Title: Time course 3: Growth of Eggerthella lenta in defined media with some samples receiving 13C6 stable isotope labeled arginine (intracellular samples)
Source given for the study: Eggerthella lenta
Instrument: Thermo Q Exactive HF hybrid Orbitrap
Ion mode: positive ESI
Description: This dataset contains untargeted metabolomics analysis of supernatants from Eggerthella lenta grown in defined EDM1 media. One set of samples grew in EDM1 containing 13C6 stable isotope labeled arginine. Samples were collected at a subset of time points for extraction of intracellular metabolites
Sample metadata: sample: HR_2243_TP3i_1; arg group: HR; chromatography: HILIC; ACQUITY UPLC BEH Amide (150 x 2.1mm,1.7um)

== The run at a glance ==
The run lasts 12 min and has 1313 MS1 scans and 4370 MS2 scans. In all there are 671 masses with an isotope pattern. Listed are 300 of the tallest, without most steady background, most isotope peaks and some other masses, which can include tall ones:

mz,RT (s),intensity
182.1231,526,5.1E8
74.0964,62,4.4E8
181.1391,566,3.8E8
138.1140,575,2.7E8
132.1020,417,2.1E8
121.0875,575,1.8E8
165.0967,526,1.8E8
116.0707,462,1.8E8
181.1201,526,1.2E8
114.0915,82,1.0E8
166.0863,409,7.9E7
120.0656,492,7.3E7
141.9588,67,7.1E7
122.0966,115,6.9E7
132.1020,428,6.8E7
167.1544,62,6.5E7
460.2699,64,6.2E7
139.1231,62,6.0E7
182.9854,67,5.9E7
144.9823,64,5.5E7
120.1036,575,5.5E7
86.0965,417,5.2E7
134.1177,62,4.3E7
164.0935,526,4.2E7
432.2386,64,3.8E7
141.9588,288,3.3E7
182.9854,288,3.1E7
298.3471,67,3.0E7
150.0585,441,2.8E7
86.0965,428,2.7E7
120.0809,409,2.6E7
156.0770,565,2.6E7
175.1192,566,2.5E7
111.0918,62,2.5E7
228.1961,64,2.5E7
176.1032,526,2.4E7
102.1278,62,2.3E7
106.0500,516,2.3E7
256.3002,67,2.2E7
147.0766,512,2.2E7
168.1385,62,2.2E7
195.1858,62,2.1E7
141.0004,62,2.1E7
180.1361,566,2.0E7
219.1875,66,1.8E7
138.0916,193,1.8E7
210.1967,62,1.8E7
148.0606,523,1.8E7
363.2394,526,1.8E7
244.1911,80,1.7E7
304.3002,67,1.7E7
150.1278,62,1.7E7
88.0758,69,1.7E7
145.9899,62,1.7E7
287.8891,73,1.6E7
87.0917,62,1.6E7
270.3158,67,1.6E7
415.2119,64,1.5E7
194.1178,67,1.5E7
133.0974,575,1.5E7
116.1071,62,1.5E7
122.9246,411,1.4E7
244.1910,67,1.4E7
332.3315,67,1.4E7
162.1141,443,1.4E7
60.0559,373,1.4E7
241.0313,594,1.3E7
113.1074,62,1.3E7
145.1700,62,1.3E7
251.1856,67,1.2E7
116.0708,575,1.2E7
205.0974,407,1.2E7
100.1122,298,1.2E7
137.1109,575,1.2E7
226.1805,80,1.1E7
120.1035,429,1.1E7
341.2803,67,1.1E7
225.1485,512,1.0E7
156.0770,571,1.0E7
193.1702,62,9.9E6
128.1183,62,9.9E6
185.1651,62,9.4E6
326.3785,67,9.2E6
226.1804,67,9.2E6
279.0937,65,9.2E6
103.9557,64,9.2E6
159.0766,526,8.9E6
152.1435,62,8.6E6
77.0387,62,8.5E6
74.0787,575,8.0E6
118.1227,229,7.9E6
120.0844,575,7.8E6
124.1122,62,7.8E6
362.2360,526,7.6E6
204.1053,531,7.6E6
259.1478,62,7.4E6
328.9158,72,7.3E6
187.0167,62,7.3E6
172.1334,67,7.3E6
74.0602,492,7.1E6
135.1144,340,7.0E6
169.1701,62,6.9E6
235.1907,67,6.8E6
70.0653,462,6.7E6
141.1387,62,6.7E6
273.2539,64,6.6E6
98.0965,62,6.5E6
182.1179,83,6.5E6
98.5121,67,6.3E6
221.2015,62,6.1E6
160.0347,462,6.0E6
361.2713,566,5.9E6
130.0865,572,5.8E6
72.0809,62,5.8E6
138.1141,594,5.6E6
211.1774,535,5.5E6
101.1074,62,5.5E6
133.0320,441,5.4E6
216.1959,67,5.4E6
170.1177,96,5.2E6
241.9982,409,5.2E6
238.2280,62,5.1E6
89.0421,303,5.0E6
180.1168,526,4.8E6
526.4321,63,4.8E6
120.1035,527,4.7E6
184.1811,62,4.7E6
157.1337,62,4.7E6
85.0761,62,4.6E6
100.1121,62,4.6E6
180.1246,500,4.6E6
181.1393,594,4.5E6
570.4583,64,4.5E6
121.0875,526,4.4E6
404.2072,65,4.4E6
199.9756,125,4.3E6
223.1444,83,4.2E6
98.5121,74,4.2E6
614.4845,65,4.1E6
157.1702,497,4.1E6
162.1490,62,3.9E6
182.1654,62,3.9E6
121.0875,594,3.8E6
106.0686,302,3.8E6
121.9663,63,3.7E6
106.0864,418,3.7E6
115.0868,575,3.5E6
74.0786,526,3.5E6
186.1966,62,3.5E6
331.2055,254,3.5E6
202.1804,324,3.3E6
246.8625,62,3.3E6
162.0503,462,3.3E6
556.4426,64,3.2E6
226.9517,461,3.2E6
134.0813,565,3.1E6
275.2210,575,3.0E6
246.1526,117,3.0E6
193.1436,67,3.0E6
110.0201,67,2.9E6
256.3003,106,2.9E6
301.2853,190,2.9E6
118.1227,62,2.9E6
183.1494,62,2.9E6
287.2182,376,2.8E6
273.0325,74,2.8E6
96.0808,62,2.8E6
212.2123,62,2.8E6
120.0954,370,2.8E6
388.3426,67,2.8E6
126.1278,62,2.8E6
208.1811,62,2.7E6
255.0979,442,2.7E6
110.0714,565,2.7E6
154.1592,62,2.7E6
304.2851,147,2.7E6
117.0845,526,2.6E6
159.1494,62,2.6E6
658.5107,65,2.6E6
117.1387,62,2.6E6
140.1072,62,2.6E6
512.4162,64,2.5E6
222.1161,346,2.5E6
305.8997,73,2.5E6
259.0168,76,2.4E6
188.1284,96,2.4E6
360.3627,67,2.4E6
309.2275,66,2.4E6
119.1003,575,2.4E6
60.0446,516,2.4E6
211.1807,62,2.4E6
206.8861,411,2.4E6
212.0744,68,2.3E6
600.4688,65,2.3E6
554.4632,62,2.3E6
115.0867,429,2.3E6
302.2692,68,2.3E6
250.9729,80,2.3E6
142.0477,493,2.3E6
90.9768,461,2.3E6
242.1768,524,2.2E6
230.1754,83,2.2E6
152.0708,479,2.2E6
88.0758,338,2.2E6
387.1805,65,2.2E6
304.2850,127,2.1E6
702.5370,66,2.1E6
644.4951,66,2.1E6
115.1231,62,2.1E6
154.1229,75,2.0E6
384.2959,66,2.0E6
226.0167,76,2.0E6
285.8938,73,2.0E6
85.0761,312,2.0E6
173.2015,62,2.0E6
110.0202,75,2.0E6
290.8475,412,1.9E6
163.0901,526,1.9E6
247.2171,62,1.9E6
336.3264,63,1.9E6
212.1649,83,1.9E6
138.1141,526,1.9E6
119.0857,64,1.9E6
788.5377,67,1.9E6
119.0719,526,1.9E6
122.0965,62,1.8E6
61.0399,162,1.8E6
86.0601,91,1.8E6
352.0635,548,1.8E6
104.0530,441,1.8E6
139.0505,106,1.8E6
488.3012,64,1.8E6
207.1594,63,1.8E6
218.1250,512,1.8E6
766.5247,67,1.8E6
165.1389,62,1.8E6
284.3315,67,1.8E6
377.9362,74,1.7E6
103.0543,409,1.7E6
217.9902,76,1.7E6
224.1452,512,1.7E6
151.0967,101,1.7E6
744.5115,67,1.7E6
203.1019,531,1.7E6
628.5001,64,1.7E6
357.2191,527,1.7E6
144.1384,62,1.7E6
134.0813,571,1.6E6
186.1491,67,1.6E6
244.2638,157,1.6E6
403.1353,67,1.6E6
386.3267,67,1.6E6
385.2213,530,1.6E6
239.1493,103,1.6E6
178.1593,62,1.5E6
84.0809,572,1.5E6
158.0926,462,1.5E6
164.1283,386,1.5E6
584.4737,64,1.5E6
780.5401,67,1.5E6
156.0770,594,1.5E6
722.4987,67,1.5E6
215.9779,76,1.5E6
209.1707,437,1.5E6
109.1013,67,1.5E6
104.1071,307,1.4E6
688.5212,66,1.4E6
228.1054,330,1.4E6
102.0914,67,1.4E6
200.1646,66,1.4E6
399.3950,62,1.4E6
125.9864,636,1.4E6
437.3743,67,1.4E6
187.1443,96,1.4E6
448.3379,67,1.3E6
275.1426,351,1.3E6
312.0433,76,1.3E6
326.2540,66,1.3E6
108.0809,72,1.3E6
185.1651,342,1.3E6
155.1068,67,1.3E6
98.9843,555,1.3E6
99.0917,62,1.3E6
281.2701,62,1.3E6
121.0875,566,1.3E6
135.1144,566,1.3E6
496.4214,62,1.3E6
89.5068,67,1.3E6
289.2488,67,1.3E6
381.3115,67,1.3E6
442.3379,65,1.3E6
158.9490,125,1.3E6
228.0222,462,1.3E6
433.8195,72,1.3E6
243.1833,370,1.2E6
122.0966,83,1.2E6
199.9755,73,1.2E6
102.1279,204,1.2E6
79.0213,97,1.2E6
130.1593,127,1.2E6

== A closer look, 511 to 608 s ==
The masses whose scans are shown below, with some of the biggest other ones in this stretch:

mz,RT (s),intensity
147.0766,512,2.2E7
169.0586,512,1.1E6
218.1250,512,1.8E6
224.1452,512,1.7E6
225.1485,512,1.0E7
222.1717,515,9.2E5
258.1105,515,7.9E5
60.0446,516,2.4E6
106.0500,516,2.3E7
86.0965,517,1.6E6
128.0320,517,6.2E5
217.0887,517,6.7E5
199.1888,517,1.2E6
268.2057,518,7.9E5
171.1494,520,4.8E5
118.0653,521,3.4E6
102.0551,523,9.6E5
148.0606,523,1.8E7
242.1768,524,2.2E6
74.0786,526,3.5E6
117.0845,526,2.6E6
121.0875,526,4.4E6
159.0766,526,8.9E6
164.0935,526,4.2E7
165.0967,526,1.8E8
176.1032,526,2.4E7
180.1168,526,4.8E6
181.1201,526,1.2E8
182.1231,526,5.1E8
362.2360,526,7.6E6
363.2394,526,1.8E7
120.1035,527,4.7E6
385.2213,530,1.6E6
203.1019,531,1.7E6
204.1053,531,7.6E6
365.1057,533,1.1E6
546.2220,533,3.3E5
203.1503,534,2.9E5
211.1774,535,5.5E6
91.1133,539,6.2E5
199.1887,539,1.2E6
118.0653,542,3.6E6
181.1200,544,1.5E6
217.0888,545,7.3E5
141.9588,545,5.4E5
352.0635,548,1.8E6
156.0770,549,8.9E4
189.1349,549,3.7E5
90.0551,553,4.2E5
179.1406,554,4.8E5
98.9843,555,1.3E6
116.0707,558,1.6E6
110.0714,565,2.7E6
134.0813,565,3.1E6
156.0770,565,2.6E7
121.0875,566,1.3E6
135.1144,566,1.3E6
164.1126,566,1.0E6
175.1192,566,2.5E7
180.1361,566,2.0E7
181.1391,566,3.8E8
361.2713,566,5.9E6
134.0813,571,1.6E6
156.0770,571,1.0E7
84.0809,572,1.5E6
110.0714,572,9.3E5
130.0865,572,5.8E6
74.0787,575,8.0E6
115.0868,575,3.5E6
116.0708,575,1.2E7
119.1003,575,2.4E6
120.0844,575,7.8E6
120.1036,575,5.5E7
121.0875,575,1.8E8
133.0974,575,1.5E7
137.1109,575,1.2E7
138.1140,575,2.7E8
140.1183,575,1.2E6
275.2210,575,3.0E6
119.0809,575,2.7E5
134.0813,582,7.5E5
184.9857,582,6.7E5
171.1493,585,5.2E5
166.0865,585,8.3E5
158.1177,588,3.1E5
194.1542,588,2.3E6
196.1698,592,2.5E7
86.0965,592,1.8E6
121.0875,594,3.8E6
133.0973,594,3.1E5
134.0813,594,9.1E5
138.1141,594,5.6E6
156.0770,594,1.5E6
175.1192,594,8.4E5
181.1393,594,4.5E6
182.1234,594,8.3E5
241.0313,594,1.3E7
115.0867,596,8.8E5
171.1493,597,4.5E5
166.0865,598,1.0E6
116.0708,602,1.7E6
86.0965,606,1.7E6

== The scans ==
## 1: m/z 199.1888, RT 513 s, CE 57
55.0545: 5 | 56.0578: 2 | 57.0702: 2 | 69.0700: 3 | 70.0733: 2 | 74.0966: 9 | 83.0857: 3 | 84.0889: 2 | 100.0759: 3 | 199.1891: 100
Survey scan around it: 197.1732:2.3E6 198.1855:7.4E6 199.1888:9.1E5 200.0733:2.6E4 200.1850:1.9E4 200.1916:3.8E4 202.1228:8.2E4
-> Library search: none. Formula: undetermined. Fragments with one fitting formula: 74.0966 C4H12N+.

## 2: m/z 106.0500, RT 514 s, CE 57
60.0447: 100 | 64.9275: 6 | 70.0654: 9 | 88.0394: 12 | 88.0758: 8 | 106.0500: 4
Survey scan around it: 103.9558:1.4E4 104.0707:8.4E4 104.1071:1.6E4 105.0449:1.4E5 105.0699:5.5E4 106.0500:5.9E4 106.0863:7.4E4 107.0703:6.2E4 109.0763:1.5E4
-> Likely SERINE, NC(CO)C(=O)O (C3H7NO3, [M+H]+). Likely class: Carboxylic acids and derivatives. The spectrum may be mixed.
Ranked candidates for C3H7NO3 [M+H]+:
  SERINE, NC(CO)C(=O)O (82%)
  other (18%)
Peak assignments:
  106.0500 C3H8NO3+ (precursor)
  88.0394 C3H6NO2+ (loss of H2O)
  60.0447 C2H6NO+ (loss of CH2O2)

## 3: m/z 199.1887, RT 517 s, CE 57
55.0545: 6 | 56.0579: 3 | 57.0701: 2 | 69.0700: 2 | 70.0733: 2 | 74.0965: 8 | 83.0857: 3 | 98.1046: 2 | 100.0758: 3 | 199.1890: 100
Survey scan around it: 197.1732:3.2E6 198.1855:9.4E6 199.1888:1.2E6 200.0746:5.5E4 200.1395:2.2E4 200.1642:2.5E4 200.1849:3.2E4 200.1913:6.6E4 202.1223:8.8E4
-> Likely Azacyclotridecan-2-one, O=C1CCCCCCCCCCCN1 (C12H23NO, [M+H]+). What was isolated is the M+1 isotope of that ion.

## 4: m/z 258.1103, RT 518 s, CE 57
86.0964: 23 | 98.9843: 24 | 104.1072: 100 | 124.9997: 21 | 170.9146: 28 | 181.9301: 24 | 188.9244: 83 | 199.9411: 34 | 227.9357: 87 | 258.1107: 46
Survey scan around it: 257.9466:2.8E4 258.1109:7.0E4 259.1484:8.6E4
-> Ion formula C8H21NO6P+; adduct and structure open. A better scan would help confirm this. Some main peaks are unassigned, so the spectrum may be mixed.

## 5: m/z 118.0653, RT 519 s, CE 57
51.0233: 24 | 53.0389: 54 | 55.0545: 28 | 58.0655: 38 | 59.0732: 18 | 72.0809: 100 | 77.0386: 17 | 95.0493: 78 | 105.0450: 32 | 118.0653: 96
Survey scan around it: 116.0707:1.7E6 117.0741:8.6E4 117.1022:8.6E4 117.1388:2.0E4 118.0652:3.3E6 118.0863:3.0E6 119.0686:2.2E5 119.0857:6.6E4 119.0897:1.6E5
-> Ion formula C8H8N+; adduct and structure open.

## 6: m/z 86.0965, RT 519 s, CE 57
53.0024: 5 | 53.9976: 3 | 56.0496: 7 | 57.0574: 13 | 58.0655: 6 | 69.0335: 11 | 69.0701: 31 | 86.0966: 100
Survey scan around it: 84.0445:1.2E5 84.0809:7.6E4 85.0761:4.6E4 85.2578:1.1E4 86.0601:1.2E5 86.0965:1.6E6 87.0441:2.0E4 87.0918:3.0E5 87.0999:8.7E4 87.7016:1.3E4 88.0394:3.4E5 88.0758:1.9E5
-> Ion C5H12N+, likely [M+H]+ of C5H11N; structure open.
Ranked candidates for C5H11N [M+H]+:
  pentan-2-imine, CCCC(C)=N (7%)
  Piperidine, C1CCNCC1 (7%)
  other (86%)
Peak assignments:
  86.0966 C5H12N+ (precursor)
  69.0701 C5H9+ (loss of NH3)
  58.0655 C3H8N+ (loss of C2H4)
  56.0496 C3H6N+ (loss of C2H6)

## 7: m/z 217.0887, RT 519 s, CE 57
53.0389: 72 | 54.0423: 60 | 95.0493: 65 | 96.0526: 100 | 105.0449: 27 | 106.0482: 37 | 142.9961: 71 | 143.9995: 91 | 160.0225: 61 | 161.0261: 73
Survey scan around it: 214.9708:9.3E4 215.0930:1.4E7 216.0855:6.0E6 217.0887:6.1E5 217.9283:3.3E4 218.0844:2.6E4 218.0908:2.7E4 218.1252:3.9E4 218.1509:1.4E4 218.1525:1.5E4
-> Reads as magnesium adduct ion (MgC4H16N3O4Na+).

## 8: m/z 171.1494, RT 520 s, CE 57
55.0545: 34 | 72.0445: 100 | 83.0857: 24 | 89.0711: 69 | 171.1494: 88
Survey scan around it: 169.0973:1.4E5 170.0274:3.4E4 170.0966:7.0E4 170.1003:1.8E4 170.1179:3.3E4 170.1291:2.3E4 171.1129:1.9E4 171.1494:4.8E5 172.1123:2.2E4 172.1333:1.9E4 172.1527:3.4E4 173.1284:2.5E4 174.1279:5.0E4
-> Ion C9H19N2O+, likely [M+H]+ of C9H18N2O; structure open.
Ranked candidates for C9H18N2O [M+H]+:
  3-Cyclohexyl-1,1-dimethylurea, CN(C)C(=O)NC1CCCCC1 (28%)
  other (72%)
Peak assignments:
  171.1494 C9H19N2O+ (precursor)
  89.0711 C3H9N2O+ (loss of C6H10)
  83.0857 C6H11+ (loss of C3H8N2O)
  72.0445 C3H6NO+ (loss of C6H13N)
  55.0545 C4H7+

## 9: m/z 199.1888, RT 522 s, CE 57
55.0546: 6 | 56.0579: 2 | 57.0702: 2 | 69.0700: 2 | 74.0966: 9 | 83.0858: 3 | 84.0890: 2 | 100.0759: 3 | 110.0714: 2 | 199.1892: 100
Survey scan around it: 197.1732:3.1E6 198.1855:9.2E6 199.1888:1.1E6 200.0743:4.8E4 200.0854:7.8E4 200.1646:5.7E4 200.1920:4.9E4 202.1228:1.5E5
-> [M+H]+ of C12H23NO; best candidate, uncertain: Azacyclotridecan-2-one, O=C1CCCCCCCCCCCN1. What was isolated is the M+1 isotope of that ion.

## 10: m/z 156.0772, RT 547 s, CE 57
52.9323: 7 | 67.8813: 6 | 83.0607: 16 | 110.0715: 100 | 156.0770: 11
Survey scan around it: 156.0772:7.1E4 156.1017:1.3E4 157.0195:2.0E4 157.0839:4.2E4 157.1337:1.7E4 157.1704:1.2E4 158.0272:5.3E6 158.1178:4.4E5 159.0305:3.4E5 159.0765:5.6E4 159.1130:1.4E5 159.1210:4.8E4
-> Ion C6H10N3O2+, likely [M+H]+ of C6H9N3O2; structure open.
Ranked candidates for C6H9N3O2 [M+H]+:
  histidine, NC(Cc1c[nH]cn1)C(=O)O (16%)
  other (84%)
Peak assignments:
  156.0770 C6H10N3O2+ (precursor)
  110.0715 C5H8N3+ (loss of CH2O2)
  83.0607 C4H7N2+ (loss of C2H3NO2)

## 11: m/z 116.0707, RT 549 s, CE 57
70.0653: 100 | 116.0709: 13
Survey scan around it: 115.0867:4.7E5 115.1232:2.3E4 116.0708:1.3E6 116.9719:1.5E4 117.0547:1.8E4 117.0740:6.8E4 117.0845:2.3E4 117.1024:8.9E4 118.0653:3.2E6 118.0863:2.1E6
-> [M+H]+ of C5H9NO2; probably Proline, O=C(O)C1CCCN1 or a near isomer.
Ranked candidates for C5H9NO2 [M+H]+:
  Proline, O=C(O)C1CCCN1 (46%)
  other (54%)
Peak assignments:
  116.0709 C5H10NO2+ (precursor)
  70.0653 C4H8N+ (loss of CH2O2)

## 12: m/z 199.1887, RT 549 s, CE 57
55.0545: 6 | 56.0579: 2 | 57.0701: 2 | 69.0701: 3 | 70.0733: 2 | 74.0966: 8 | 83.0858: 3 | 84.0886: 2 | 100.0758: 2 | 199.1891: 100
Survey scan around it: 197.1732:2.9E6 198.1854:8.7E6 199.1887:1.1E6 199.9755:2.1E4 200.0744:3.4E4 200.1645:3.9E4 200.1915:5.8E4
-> [M+H]+ of C12H23NO; best candidate, uncertain: Azacyclotridecan-2-one, O=C1CCCCCCCCCCCN1. What was isolated is the M+1 isotope of that ion.

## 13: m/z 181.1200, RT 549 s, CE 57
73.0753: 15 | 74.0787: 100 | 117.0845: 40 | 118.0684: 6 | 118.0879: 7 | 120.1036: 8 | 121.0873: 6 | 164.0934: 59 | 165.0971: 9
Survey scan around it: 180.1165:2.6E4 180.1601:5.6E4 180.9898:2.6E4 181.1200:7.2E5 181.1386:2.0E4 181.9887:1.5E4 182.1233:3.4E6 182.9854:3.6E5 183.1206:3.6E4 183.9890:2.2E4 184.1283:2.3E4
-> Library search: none. Formula: undetermined. Losses from the precursor: NH3 to 164.0934. Fragments with one fitting formula: 164.0934 C7H10N5+.

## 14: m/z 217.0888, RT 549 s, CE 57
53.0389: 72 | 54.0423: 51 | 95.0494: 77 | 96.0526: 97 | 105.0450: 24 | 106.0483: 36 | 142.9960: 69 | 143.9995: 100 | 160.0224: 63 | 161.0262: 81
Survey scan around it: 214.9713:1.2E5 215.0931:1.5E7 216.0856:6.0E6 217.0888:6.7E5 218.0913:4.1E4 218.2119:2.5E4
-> Reads as magnesium adduct ion (MgC4H16N3O4Na+).

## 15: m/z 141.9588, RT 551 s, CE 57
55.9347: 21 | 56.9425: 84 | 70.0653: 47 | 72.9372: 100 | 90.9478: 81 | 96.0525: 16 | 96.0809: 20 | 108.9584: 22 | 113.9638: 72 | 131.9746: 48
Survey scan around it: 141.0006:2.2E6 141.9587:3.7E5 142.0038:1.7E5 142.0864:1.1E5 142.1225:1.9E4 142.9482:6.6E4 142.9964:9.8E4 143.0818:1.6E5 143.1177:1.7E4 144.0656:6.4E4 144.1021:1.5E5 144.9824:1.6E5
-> Reads as inorganic or metal-containing ion.

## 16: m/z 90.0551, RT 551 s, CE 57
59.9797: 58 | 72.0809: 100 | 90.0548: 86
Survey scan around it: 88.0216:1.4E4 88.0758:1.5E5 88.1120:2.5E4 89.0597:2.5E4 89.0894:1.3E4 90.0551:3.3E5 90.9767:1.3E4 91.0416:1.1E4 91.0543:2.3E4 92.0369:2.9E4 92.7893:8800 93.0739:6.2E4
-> Tentative composition C3H8NO2+. A better scan would help confirm this.

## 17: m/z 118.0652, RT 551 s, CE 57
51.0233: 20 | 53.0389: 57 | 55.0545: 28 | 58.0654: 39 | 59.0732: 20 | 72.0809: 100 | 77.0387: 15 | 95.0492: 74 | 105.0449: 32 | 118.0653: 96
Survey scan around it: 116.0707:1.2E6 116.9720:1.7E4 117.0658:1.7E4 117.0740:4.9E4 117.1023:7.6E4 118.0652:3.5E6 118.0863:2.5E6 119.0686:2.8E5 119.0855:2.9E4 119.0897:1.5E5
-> Ion formula C8H8N+; adduct and structure open.

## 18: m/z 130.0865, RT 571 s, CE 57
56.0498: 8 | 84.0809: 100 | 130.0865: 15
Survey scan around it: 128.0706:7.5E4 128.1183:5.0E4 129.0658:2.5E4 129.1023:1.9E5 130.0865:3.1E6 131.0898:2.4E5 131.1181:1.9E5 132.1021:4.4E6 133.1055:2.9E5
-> Ion C6H12NO2+, likely [M+H]+ of C6H11NO2; structure open. Likely class: Carboxylic acids and derivatives.
Ranked candidates for C6H11NO2 [M+H]+:
  Pipecolic acid, O=C(O)C1CCCCN1 (27%)
  2-(aziridin-1-yl)butanoic acid, CCC(C(=O)O)N1CC1 (3%)
  other (70%)
Peak assignments:
  130.0865 C6H12NO2+ (precursor)
  84.0809 C5H10N+ (loss of CH2O2)
  56.0498 C3H6N+ (loss of C3H6O2)

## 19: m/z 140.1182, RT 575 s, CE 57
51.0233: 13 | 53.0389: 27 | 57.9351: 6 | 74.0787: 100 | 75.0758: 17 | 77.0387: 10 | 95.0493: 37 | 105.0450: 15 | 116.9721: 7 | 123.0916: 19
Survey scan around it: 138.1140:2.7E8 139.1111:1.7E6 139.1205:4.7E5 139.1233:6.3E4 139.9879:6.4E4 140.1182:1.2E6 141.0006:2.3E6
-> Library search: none. Formula: undetermined. Losses from the precursor: NH3 to 123.0916. Fragments with one fitting formula: 123.0916 C7H11N2+, 53.0389 C4H5+, 51.0233 C4H3+.

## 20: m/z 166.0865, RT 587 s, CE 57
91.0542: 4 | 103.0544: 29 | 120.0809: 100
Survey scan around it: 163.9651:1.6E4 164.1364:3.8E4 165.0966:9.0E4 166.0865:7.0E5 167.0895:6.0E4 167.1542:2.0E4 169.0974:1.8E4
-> [M+H]+, C9H11NO2, NC(Cc1ccccc1)C(=O)O, Phenylalanine [level 2]. Compound class: Carboxylic acids and derivatives.
Peak assignments:
  120.0809 C8H10N+ phenylalanine immonium
  103.0544 C8H7+ (loss of CH5NO2)
  91.0542 C7H7+ benzyl/tropylium

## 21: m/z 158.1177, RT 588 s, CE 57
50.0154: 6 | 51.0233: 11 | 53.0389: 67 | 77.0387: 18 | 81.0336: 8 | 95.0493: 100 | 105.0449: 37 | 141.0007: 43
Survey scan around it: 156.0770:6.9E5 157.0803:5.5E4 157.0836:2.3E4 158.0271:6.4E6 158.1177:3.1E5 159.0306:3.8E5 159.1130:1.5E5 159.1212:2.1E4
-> Ion formula C8H16NO2+; adduct and structure open.
Peak assignments:
  95.0493 C6H7O+
  81.0336 C5H5O+
  77.0387 C6H5+
  53.0389 C4H5+
  51.0233 C4H3+

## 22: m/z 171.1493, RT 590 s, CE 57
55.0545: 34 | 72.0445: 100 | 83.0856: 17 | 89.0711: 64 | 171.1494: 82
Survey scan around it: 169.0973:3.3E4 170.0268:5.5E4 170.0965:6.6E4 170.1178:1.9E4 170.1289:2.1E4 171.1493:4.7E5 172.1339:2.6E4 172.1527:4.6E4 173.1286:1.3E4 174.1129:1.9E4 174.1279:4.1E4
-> Ion C9H19N2O+, likely [M+H]+ of C9H18N2O; structure open.
Ranked candidates for C9H18N2O [M+H]+:
  3-Cyclohexyl-1,1-dimethylurea, CN(C)C(=O)NC1CCCCC1 (28%)
  other (72%)
Peak assignments:
  171.1494 C9H19N2O+ (precursor)
  89.0711 C3H9N2O+ (loss of C6H10)
  83.0856 C6H11+ (loss of C3H8N2O)
  72.0445 C3H6NO+ (loss of C6H13N)
  55.0545 C4H7+

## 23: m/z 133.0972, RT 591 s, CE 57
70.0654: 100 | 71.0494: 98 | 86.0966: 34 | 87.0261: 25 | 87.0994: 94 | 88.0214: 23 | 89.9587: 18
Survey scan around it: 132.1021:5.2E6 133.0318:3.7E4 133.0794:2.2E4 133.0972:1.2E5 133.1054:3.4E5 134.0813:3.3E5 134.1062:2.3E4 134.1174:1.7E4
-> Ion C5H13N2O2+, likely [M+H]+ of C5H12N2O2; structure open. Likely class: Carboxylic acids and derivatives.
Ranked candidates for C5H12N2O2 [M+H]+:
  Ornithine, NCCCC(N)C(=O)O (23%)
  5-amino-2-hydroxypentanamide, NCCCC(O)C(N)=O (in silico) (4%)
  other (73%)
Peak assignments:
  71.0494 C4H7O+ (loss of CH6N2O)
  70.0654 C4H8N+ (loss of CH5NO2)

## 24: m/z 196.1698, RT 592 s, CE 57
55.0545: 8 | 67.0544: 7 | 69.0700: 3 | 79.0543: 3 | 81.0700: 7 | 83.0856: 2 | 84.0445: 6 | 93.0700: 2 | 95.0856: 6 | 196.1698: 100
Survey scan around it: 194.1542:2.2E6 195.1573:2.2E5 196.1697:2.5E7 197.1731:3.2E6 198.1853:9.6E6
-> Ion C12H22NO+, likely [M+H]+ of C12H21NO; structure open.
Ranked candidates for C12H21NO [M+H]+:
  5-[(E)-oct-1-enyl]pyrrolidin-2-one, CCCCCCC=CC1CCC(=O)N1 (16%)
  other (84%)
Peak assignments:
  196.1698 C12H22NO+ (precursor)
  95.0856 C7H11+
  93.0700 C7H9+
  84.0445 C4H6NO+
  83.0856 C6H11+
  81.0700 C6H9+
  79.0543 C6H7+
  69.0700 C5H9+
  67.0544 C5H7+
  55.0545 C4H7+

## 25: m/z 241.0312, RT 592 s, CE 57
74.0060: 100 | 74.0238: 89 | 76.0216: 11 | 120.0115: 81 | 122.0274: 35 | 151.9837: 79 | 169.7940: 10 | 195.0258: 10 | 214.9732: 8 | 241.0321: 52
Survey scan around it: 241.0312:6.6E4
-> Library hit: Cystine; C6H12N2O4S2; [M+H]+; NC(CSSCC(N)C(=O)O)C(=O)O. Class: Organic acids and derivatives / Carboxylic acids and derivatives.
Peak assignments:
  241.0321 C6H13N2O4S2+ (precursor)
  195.0258 C5H11N2O2S2+ (loss of CH2O2)
  151.9837 C3H6NO2S2+ (loss of C3H7NO2)
  122.0274 C3H8NO2S+
  120.0115 C3H6NO2S+
  76.0216 C2H6NS+
  74.0238 C2H4NO2+
  74.0060 C2H4NS+

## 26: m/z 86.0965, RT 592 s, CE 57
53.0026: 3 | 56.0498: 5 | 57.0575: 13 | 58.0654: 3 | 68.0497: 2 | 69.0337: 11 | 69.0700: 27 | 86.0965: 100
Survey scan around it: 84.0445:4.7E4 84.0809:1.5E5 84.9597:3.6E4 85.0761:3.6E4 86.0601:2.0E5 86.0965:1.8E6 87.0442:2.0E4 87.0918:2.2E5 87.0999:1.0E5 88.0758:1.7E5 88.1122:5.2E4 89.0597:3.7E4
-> Ion formula C5H12N+; adduct and structure open. Possibly formed in the source.
Peak assignments:
  86.0965 C5H12N+ (precursor)
  69.0700 C5H9+ (loss of NH3)
  58.0654 C3H8N+ (loss of C2H4)
  56.0498 C3H6N+ (loss of C2H6)

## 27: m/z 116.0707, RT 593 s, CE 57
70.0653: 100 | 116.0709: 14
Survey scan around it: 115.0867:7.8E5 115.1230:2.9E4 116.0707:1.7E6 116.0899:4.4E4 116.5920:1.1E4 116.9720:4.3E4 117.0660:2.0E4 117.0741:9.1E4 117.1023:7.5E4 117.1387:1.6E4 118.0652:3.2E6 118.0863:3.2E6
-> Ion formula C5H10NO2+; adduct and structure open. Likely class: Carboxylic acids and derivatives. Possibly formed in the source.
Peak assignments:
  116.0709 C5H10NO2+ (precursor)
  70.0653 C4H8N+ (loss of CH2O2)

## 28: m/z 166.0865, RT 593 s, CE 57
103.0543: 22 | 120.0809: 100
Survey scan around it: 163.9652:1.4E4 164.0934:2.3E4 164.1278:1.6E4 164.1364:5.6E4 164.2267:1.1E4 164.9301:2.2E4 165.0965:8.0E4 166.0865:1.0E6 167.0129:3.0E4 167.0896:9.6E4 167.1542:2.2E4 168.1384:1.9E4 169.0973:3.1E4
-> [M+H]+ of Phenylalanine (C9H11NO2); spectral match. NC(Cc1ccccc1)C(=O)O. Compound class: Carboxylic acids and derivatives.
Peak assignments:
  120.0809 C8H10N+ (loss of CH2O2)
  103.0543 C8H7+ (loss of CH5NO2)

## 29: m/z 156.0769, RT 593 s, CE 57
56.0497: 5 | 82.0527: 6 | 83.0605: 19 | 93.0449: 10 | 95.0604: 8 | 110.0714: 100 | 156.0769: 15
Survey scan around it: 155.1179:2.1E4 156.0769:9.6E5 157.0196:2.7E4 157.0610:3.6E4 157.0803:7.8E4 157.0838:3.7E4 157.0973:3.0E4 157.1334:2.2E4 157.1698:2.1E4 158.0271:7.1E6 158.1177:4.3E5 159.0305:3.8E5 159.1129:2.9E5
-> [M+H]+ of histidine (C6H9N3O2); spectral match. C(c1cnc[nH]1)C(N)C(=O)O. Belongs to Carboxylic acids and derivatives.
Peak assignments:
  156.0769 C6H10N3O2+ (precursor)
  110.0714 C5H8N3+ histidine immonium
  95.0604 C5H7N2+ (loss of CH3NO2)
  93.0449 C5H5N2+ (loss of CH5NO2)
  83.0605 C4H7N2+ (loss of C2H3NO2)
  56.0497 C3H6N+

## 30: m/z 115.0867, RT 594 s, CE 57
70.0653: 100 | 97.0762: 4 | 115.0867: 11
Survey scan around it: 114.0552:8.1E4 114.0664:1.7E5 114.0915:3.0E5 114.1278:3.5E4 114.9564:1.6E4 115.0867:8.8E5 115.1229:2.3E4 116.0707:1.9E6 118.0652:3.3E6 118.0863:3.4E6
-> Ion formula C5H11N2O+; adduct and structure open. Likely class: Carboxylic acids and derivatives.
Ranked candidates:
  3-aminopiperidin-2-one, NC1CCCNC1=O as [M+H]+ (38%)
  Ornithine, NCCCC(N)C(=O)O as [M+H-H2O]+ (25%)
  other (37%)
Peak assignments:
  115.0867 C5H11N2O+ (precursor)
  97.0762 C5H9N2+ (loss of H2O)
  70.0653 C4H8N+ (loss of CH3NO)

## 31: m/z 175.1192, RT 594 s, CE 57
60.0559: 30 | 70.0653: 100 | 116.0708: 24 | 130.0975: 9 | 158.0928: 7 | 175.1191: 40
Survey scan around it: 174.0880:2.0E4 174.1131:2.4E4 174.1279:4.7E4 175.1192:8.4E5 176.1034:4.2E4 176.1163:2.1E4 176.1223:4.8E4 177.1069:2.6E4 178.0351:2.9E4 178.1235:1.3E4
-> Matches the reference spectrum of Arginine. Formula C6H14N4O2, ion [M+H]+, structure N=C(N)NCCCC(N)C(=O)O.
Peak assignments:
  175.1191 C6H15N4O2+ (precursor)
  158.0928 C6H12N3O2+ (loss of NH3)
  130.0975 C5H12N3O+ (loss of CH3NO)
  116.0708 C5H10NO2+ (loss of CH5N3)
  70.0653 C4H8N+

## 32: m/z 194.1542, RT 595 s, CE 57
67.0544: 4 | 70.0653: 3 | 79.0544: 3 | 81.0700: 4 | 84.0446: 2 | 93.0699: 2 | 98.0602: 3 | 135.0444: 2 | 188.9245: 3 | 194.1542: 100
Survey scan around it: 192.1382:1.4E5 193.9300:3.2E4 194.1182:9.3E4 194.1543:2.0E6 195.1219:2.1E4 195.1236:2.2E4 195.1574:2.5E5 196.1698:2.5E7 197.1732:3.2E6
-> Ion C12H20NO+, likely [M+H]+ of C12H19NO; structure open.
Ranked candidates for C12H19NO [M+H]+:
  1-azatricyclo[7.3.1.05,13]tridecan-2-one, O=C1CCC2CCCC3CCCN1C32 (15%)
  4-methyl-9-azatricyclo[7.3.0.03,5]dodecan-8-one, CC1C2CCC(=O)N3CCCC3CC12 (6%)
  C=CCC1CCCC(=O)N2CCCC12 (5%)
  other (74%)
Peak assignments:
  194.1542 C12H20NO+ (precursor)
  98.0602 C5H8NO+ (loss of C7H12)
  93.0699 C7H9+
  84.0446 C4H6NO+
  81.0700 C6H9+
  79.0544 C6H7+
  70.0653 C4H8N+
  67.0544 C5H7+

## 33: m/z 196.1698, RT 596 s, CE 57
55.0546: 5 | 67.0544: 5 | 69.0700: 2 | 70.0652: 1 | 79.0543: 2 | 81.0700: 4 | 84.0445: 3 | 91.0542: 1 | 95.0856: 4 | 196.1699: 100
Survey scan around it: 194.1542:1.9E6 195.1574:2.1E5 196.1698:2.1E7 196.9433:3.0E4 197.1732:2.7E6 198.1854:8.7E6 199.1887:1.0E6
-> Ion C12H22NO+, likely [M+H]+ of C12H21NO; structure open.
Ranked candidates for C12H21NO [M+H]+:
  5-[(E)-oct-1-enyl]pyrrolidin-2-one, CCCCCCC=CC1CCC(=O)N1 (17%)
  other (83%)
Peak assignments:
  196.1699 C12H22NO+ (precursor)
  95.0856 C7H11+
  91.0542 C7H7+
  84.0445 C4H6NO+
  81.0700 C6H9+
  79.0543 C6H7+
  70.0652 C4H8N+
  69.0700 C5H9+
  67.0544 C5H7+
  55.0546 C4H7+

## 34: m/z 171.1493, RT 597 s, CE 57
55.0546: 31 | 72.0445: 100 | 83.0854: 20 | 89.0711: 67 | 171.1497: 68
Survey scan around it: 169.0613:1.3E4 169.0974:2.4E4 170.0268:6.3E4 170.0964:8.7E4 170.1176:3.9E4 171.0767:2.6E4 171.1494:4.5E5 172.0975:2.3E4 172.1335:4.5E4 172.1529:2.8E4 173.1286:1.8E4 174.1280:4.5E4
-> Ion C9H19N2O+, likely [M+H]+ of C9H18N2O; structure open.
Ranked candidates for C9H18N2O [M+H]+:
  3-Cyclohexyl-1,1-dimethylurea, CN(C)C(=O)NC1CCCCC1 (28%)
  other (72%)
Peak assignments:
  171.1497 C9H19N2O+ (precursor)
  89.0711 C3H9N2O+ (loss of C6H10)
  83.0854 C6H11+ (loss of C3H8N2O)
  72.0445 C3H6NO+ (loss of C6H13N)
  55.0546 C4H7+

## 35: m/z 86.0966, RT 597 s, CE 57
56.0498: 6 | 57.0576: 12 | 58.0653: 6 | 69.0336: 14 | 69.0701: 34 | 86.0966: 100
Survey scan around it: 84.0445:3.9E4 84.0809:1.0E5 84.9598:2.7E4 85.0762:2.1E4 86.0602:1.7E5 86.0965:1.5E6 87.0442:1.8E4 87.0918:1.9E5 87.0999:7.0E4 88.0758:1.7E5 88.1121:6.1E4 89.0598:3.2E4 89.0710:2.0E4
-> Ion formula C5H12N+; adduct and structure open. Possibly formed in the source.
Peak assignments:
  86.0966 C5H12N+ (precursor)
  69.0701 C5H9+ (loss of NH3)
  58.0653 C3H8N+ (loss of C2H4)
  56.0498 C3H6N+ (loss of C2H6)

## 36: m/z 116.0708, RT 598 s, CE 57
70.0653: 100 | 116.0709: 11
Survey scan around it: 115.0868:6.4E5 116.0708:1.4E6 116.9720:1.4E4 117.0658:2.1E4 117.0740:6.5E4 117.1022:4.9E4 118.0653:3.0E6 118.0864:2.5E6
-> Ion formula C5H10NO2+; adduct and structure open. Possibly formed in the source.
Peak assignments:
  116.0709 C5H10NO2+ (precursor)
  70.0653 C4H8N+ (loss of CH2O2)

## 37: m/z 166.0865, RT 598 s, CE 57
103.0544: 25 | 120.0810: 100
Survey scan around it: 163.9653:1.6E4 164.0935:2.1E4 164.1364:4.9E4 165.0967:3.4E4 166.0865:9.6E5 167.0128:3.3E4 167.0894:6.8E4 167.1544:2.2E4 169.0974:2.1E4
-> [M+H]+, C9H11NO2, NC(Cc1ccccc1)C(=O)O, Phenylalanine [level 2] A positional isomer or stereoisomer could give the same spectrum.
Peak assignments:
  120.0810 C8H10N+ (loss of CH2O2)
  103.0544 C8H7+ (loss of CH5NO2)

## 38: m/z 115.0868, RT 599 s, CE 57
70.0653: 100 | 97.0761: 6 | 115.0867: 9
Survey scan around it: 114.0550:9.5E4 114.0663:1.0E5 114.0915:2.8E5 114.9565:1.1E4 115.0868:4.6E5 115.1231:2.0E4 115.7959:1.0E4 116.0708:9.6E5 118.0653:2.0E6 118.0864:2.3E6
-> Ion formula C5H11N2O+; adduct and structure open. Likely class: Carboxylic acids and derivatives.
Ranked candidates:
  3-aminopiperidin-2-one, NC1CCCNC1=O as [M+H]+ (34%)
  Ornithine, NCCCC(N)C(=O)O as [M+H-H2O]+ (28%)
  prolinamide, NC(=O)C1CCCN1 as [M+H]+ (7%)
  other (31%)
Peak assignments:
  115.0867 C5H11N2O+ (precursor)
  97.0761 C5H9N2+ (loss of H2O)
  70.0653 C4H8N+ (loss of CH3NO)

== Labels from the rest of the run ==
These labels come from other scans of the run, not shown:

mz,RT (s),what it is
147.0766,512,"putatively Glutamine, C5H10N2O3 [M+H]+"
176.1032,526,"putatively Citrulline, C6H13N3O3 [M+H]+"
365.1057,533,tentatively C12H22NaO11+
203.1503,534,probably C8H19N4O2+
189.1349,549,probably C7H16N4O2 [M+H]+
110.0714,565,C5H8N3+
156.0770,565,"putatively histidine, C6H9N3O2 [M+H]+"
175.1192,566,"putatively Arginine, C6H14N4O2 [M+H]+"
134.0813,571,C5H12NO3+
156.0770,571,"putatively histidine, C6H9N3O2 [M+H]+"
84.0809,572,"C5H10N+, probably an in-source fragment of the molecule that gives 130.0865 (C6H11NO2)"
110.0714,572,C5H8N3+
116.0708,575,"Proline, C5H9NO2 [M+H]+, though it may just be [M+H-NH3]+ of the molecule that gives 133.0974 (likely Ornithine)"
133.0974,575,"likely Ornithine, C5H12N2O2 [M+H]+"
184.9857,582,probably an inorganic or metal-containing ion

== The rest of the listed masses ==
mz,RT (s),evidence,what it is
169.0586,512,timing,probably [M+Na]+ of the molecule that gives 147.0766 (putatively Glutamine)
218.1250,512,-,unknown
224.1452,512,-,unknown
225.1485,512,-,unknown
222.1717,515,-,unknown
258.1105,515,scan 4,probably C8H21NO6P+ (the spectrum may be mixed)
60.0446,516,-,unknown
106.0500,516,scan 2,"likely SERINE, C3H7NO3 [M+H]+ (the spectrum may be mixed)"
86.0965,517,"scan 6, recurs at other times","probably C5H11N [M+H]+ (perhaps background, or a peak's tail)"
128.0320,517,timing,probably [M+Na]+ of the molecule that gives 106.0500 (likely SERINE)
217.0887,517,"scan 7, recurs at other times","probably a magnesium adduct ion (perhaps background, or a peak's tail)"
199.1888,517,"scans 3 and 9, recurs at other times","perhaps an isotope peak of C12H24NO+ (perhaps background, or a peak's tail)"
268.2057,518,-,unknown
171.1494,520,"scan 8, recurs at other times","probably C9H18N2O [M+H]+ (perhaps background, or a peak's tail)"
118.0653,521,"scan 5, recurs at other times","probably C8H8N+ (perhaps background, or a peak's tail)"
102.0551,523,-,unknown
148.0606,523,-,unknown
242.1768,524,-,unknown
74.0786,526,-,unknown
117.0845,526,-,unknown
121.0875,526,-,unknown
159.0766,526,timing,probably [M+H-NH3]+ of the molecule that gives 176.1032 (putatively Citrulline)
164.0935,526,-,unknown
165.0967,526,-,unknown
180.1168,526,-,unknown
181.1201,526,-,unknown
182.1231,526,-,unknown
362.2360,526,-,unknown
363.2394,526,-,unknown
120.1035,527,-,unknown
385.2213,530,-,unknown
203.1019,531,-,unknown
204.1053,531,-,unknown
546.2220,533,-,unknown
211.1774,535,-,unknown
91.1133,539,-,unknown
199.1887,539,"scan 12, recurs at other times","perhaps an isotope peak of C12H24NO+ (perhaps background, or a peak's tail)"
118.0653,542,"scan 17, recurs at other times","probably C8H8N+ (perhaps background, or a peak's tail)"
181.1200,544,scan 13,unknown
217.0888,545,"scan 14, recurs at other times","probably a magnesium adduct ion (perhaps background, or a peak's tail)"
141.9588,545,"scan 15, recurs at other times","probably an inorganic or metal-containing ion (perhaps background, or a peak's tail)"
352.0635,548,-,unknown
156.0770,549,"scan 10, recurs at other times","probably C6H9N3O2 [M+H]+ (perhaps background, or a peak's tail)"
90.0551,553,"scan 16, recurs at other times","tentatively C3H8NO2+ (perhaps background, or a peak's tail)"
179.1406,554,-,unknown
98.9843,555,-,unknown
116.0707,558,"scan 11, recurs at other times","likely Proline or an isomer, C5H9NO2 [M+H]+ (perhaps background, or a peak's tail)"
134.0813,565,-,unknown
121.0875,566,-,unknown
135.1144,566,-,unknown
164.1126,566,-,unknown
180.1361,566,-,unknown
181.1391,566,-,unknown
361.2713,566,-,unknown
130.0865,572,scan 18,probably C6H11NO2 [M+H]+
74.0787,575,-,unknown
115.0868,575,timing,probably [M+H-H2O]+ of the molecule that gives 133.0974 (likely Ornithine)
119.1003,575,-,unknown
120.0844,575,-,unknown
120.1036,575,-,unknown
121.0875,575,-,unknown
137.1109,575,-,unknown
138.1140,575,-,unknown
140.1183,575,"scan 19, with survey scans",probably an isotope peak of 138.1140
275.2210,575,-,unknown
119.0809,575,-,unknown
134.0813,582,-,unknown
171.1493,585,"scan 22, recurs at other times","probably C9H18N2O [M+H]+ (perhaps background, or a peak's tail)"
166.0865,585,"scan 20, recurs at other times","putatively Phenylalanine, C9H11NO2 [M+H]+ (perhaps background, or a peak's tail)"
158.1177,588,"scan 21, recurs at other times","C8H16NO2+ (perhaps background, or a peak's tail)"
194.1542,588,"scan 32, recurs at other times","probably C12H19NO [M+H]+ (perhaps background, or a peak's tail)"
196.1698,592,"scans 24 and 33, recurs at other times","probably C12H21NO [M+H]+ (perhaps background, or a peak's tail)"
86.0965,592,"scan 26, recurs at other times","C5H12N+ (perhaps background, or a peak's tail)"
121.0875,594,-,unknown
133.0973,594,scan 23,probably C5H12N2O2 [M+H]+
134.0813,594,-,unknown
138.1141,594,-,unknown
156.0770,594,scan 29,"putatively histidine, C6H9N3O2 [M+H]+"
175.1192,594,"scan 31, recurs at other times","putatively Arginine, C6H14N4O2 [M+H]+ (perhaps background, or a peak's tail)"
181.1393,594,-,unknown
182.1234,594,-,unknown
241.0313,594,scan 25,"putatively Cystine, C6H12N2O4S2 [M+H]+"
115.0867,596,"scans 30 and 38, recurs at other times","C5H11N2O+ (perhaps background, or a peak's tail)"
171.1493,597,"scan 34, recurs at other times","probably C9H18N2O [M+H]+ (perhaps background, or a peak's tail)"
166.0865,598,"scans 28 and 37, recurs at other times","putatively Phenylalanine, C9H11NO2 [M+H]+ (perhaps background, or a peak's tail)"
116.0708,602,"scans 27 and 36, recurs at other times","C5H10NO2+ (perhaps background, or a peak's tail)"
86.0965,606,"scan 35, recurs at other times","C5H12N+ (perhaps background, or a peak's tail)"

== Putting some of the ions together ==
- At 512 s, 2 masses probably come from one molecule, putatively Glutamine (C5H10N2O3): 147.0766 [M+H]+ and 169.0586 [M+Na]+.
- At 516 s, 2 masses probably come from one molecule, likely SERINE (C3H7NO3): 106.0500 [M+H]+ and 128.0320 [M+Na]+.
- At 526 s, 2 masses probably come from one molecule, putatively Citrulline (C6H13N3O3): 176.1032 [M+H]+ and 159.0766 [M+H-NH3]+.
- At 572 s, 2 masses probably come from one molecule, C6H11NO2: 130.0865 [M+H]+ and 84.0809 fragment.
- At 575 s, 2 masses probably come from one molecule, likely Ornithine (C5H12N2O2): 133.0974 [M+H]+ and 115.0868 [M+H-H2O]+.